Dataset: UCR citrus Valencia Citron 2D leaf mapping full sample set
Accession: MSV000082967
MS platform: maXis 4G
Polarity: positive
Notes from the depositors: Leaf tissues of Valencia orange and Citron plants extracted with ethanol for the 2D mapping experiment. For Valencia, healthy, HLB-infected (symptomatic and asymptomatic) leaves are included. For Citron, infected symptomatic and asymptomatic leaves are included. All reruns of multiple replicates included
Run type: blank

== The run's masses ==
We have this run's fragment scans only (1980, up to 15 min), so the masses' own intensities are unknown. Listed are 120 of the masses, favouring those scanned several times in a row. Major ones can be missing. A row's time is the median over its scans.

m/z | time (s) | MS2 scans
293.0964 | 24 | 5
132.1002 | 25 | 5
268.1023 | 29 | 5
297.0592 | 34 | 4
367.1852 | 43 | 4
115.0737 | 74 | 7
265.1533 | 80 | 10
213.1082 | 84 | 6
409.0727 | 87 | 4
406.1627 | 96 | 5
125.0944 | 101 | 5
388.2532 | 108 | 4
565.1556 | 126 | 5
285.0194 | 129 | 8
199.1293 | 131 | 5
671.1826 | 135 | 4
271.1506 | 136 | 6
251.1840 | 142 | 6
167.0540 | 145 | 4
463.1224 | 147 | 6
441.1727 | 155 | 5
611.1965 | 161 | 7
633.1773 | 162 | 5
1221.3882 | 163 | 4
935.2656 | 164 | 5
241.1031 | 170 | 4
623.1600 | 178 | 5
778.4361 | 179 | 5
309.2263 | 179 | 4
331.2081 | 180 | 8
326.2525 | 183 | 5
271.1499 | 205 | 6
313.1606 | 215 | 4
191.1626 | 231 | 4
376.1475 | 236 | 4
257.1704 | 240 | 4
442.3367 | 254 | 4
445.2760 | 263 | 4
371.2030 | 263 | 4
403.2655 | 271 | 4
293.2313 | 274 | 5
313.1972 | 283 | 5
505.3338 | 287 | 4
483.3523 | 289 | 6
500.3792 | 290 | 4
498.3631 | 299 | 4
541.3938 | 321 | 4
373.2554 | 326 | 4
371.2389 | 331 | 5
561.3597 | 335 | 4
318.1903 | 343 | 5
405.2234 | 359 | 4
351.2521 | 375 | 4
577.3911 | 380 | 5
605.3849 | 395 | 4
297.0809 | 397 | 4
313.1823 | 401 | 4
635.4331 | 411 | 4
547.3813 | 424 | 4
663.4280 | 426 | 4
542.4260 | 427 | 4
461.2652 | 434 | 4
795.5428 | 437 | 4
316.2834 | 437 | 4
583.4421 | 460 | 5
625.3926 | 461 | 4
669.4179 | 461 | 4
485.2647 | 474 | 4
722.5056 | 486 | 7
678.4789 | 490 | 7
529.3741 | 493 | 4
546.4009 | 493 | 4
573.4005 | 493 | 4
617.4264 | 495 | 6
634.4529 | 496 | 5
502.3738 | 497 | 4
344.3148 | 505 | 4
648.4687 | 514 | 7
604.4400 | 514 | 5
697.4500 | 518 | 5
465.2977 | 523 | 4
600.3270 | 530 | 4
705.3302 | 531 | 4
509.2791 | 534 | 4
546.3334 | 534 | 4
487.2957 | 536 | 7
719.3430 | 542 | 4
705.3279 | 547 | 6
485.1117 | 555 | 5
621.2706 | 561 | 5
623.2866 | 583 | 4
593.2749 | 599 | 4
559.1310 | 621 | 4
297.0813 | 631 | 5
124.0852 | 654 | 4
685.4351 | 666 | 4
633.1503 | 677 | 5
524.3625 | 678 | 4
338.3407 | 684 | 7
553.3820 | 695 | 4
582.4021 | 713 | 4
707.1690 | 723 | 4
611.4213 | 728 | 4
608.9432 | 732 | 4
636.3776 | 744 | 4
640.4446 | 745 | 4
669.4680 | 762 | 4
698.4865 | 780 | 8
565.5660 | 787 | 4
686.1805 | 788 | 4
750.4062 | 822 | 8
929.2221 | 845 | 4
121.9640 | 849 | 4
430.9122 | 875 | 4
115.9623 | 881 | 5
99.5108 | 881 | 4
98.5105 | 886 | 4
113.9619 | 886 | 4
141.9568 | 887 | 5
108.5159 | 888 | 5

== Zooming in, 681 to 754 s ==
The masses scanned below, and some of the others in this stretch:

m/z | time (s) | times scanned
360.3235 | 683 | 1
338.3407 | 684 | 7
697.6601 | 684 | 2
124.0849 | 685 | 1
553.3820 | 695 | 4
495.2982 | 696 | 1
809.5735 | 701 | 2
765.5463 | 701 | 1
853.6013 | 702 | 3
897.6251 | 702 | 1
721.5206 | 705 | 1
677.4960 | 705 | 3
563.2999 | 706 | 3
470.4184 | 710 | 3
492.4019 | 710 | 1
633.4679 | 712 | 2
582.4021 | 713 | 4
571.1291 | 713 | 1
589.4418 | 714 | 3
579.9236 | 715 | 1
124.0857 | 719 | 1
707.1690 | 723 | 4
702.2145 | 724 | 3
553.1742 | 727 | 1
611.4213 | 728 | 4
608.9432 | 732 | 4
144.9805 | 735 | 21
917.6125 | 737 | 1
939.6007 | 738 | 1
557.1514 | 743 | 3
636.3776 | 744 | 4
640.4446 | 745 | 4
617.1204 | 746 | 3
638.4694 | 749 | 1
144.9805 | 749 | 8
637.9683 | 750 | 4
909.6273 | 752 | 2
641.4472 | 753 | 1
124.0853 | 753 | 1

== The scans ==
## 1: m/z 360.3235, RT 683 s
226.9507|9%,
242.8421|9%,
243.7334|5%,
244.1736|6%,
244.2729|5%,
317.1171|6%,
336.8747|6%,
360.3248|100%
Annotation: Tentative composition C22H43NNaO+. Another ion of the same compound would help confirm this.

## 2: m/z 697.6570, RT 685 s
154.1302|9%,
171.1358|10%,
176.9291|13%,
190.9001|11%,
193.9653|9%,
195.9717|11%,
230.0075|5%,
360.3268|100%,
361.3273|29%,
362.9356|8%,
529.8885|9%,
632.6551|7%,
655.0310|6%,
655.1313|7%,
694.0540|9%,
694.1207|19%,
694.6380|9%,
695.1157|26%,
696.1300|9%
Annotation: Composition C44H86N2NaO2+; not identified further. A better scan would help confirm this.

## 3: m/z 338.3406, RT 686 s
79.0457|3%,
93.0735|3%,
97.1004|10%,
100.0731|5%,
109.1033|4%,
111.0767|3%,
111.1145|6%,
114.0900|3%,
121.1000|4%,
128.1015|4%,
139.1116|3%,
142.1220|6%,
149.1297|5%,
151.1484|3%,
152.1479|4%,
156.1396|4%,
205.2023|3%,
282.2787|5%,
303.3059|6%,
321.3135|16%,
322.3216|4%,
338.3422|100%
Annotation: Probably FA 22:1 amide, C22H43NO, as [M+H]+.

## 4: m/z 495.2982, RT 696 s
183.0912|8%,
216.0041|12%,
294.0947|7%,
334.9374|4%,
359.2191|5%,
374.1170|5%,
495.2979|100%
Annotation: Composition C29H45NaO3P+; not identified further. Another ion of the same compound would help confirm this.

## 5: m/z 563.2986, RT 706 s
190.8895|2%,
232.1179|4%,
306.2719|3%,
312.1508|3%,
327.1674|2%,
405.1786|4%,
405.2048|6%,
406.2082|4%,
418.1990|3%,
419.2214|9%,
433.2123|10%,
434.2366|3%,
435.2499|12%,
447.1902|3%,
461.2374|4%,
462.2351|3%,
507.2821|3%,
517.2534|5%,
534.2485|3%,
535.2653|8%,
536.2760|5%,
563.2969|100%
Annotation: Losses from the precursor: C2H4 to 535.2653, C2H6O to 517.2534.

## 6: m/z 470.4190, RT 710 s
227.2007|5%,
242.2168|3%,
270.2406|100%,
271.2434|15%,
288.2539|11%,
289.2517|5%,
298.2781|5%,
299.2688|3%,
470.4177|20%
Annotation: Tentative composition C28H56NO4+. A better scan would help confirm this. (p = 0.77).
Peak formulas, by exact mass: m/z 470.4177 C28H56NO4+ (precursor); m/z 288.2539 C16H34NO3+; m/z 270.2406 C16H32NO2+; m/z 227.2007 C14H27O2+

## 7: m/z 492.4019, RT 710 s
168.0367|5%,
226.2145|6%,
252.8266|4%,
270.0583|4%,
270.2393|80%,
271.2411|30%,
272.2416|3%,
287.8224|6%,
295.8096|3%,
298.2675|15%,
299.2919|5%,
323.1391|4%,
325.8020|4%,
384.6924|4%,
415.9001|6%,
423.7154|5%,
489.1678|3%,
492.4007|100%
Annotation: Tentative composition C28H55NNaO4+. Another ion of the same compound would help confirm this.

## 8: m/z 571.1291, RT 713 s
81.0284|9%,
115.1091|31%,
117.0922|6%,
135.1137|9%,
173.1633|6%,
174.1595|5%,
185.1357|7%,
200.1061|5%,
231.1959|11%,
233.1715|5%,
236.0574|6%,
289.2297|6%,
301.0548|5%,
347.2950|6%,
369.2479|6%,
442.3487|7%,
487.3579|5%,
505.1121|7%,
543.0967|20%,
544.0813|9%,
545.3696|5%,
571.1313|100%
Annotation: Losses from the precursor: C2H4 to 543.0967. Small ions: 174.1595 C8H20N3O+.

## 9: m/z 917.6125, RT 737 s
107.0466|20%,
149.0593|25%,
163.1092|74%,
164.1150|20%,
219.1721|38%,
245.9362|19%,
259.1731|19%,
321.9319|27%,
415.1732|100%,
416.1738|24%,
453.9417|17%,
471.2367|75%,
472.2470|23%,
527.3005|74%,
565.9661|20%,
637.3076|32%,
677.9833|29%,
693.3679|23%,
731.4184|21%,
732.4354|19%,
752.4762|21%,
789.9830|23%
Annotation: Tentative composition C56H85O10+. Some main peaks are unassigned, so the spectrum may be mixed.

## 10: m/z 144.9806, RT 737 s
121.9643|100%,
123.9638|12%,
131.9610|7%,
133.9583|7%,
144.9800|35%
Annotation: Reads as inorganic or metal-containing ion. A better scan would help confirm this. (p = 0.76)

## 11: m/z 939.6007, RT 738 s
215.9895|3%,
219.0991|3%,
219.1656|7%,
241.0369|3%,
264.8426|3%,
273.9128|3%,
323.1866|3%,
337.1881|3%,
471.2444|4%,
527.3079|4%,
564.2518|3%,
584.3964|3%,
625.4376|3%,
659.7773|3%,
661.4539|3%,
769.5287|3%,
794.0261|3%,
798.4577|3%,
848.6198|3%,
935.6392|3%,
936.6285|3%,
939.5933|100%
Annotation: Tentative composition C56H84NaO10+. Another ion of the same compound would help confirm this.

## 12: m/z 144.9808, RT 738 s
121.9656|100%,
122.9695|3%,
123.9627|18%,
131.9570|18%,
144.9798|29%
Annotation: Reads as inorganic or metal-containing ion. (p = 0.80)

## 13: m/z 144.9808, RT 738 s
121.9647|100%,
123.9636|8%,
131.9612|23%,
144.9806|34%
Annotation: Reads as inorganic or metal-containing ion. A better scan would help confirm this. (p = 0.77)

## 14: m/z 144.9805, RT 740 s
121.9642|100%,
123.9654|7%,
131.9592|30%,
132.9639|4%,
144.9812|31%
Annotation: Reads as inorganic or metal-containing ion. A better scan would help confirm this. (p = 0.76)

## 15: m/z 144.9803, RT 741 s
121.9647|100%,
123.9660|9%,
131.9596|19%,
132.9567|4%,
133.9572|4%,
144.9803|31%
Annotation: Reads as inorganic or metal-containing ion. (p = 0.80)

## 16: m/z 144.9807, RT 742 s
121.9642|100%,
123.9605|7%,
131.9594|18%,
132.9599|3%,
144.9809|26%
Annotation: Reads as inorganic or metal-containing ion. (p = 0.80)

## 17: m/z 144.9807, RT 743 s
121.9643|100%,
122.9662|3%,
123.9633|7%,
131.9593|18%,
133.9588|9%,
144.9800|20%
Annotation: Reads as inorganic or metal-containing ion. A better scan would help confirm this. (p = 0.77)

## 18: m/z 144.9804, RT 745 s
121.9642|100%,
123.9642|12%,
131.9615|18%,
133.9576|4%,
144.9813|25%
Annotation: Reads as inorganic or metal-containing ion. (p = 0.80)

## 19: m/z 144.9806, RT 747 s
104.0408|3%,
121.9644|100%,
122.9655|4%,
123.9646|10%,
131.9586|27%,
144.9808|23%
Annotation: Reads as inorganic or metal-containing ion. (p = 0.80)

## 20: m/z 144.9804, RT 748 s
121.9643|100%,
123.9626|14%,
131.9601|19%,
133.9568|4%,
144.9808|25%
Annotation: Reads as inorganic or metal-containing ion. (p = 0.80)

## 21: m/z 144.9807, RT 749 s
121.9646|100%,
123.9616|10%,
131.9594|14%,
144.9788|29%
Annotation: Reads as inorganic or metal-containing ion. (p = 0.80)

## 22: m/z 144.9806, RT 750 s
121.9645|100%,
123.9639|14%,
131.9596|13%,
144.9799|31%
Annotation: Reads as inorganic or metal-containing ion. A better scan would help confirm this. (p = 0.75)

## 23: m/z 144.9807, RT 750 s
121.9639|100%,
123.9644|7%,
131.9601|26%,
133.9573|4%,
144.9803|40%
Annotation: Reads as inorganic or metal-containing ion. A better scan would help confirm this. (p = 0.75)

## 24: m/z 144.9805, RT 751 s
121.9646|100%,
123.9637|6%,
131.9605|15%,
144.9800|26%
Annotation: Reads as inorganic or metal-containing ion. A better scan would help confirm this. (p = 0.74)

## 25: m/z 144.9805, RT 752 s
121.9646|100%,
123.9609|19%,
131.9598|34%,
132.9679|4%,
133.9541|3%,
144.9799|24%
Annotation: Reads as inorganic or metal-containing ion. (p = 0.80)

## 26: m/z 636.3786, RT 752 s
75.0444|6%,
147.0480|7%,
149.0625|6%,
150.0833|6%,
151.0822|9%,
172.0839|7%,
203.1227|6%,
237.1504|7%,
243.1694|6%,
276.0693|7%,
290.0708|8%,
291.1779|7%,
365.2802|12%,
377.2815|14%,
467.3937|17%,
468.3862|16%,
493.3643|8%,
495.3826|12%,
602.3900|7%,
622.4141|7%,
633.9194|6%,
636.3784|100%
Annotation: Losses from the precursor: H2S to 602.3900. Small ions: 75.0444 C3H7O2+.

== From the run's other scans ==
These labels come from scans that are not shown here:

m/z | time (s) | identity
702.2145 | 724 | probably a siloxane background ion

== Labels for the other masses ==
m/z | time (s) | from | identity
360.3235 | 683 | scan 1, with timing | probably [M+Na]+ of the molecule that gives 338.3407 (likely FA 22:1 amide), usually a lab contaminant
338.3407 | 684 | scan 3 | likely FA 22:1 amide, C22H43NO [M+H]+, usually a lab contaminant
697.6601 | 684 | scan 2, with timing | probably [2M+Na]+ of the molecule that gives 338.3407 (likely FA 22:1 amide), usually a lab contaminant
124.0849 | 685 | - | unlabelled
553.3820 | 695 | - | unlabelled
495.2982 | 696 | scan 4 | probably C29H45NaO3P+
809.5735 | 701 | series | likely a PEG-type polymer or detergent, one of a series 44.026 Da apart in neutral mass
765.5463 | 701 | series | likely a PEG-type polymer or detergent, one of a series 44.026 Da apart in neutral mass
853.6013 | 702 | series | likely a PEG-type polymer or detergent, one of a series 44.026 Da apart in neutral mass
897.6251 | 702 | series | likely a PEG-type polymer or detergent, one of a series 44.026 Da apart in neutral mass
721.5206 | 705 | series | likely a PEG-type polymer or detergent, one of a series 44.026 Da apart in neutral mass
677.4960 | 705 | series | likely a PEG-type polymer or detergent, one of a series 44.026 Da apart in neutral mass
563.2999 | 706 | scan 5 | unlabelled
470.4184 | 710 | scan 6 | tentatively C28H56NO4+
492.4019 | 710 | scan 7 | tentatively C28H55NNaO4+
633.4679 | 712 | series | likely a PEG-type polymer or detergent, one of a series 44.026 Da apart in neutral mass
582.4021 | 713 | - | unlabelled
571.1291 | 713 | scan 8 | unlabelled
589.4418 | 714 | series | likely a PEG-type polymer or detergent, one of a series 44.026 Da apart in neutral mass
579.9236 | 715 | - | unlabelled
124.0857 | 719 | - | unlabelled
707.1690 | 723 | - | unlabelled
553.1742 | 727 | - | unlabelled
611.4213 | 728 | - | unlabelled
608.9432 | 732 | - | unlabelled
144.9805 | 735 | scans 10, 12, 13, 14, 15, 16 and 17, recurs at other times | probably an inorganic or metal-containing ion (perhaps background, or a peak's tail)
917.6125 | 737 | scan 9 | tentatively C56H85O10+ (the spectrum may be mixed)
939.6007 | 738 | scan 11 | tentatively C56H84NaO10+
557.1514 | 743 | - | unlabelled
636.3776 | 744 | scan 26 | unlabelled
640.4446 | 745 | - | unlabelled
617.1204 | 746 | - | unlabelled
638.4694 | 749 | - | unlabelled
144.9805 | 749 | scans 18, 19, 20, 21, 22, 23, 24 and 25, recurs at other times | probably an inorganic or metal-containing ion (perhaps background, or a peak's tail)
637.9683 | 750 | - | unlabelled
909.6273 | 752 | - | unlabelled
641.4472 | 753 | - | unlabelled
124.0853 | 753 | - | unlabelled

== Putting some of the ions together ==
- At 684 s, 3 masses probably come from one molecule, likely FA 22:1 amide (C22H43NO), usually a lab contaminant: 338.3407 [M+H]+, 360.3235 [M+Na]+ and 697.6601 [2M+Na]+.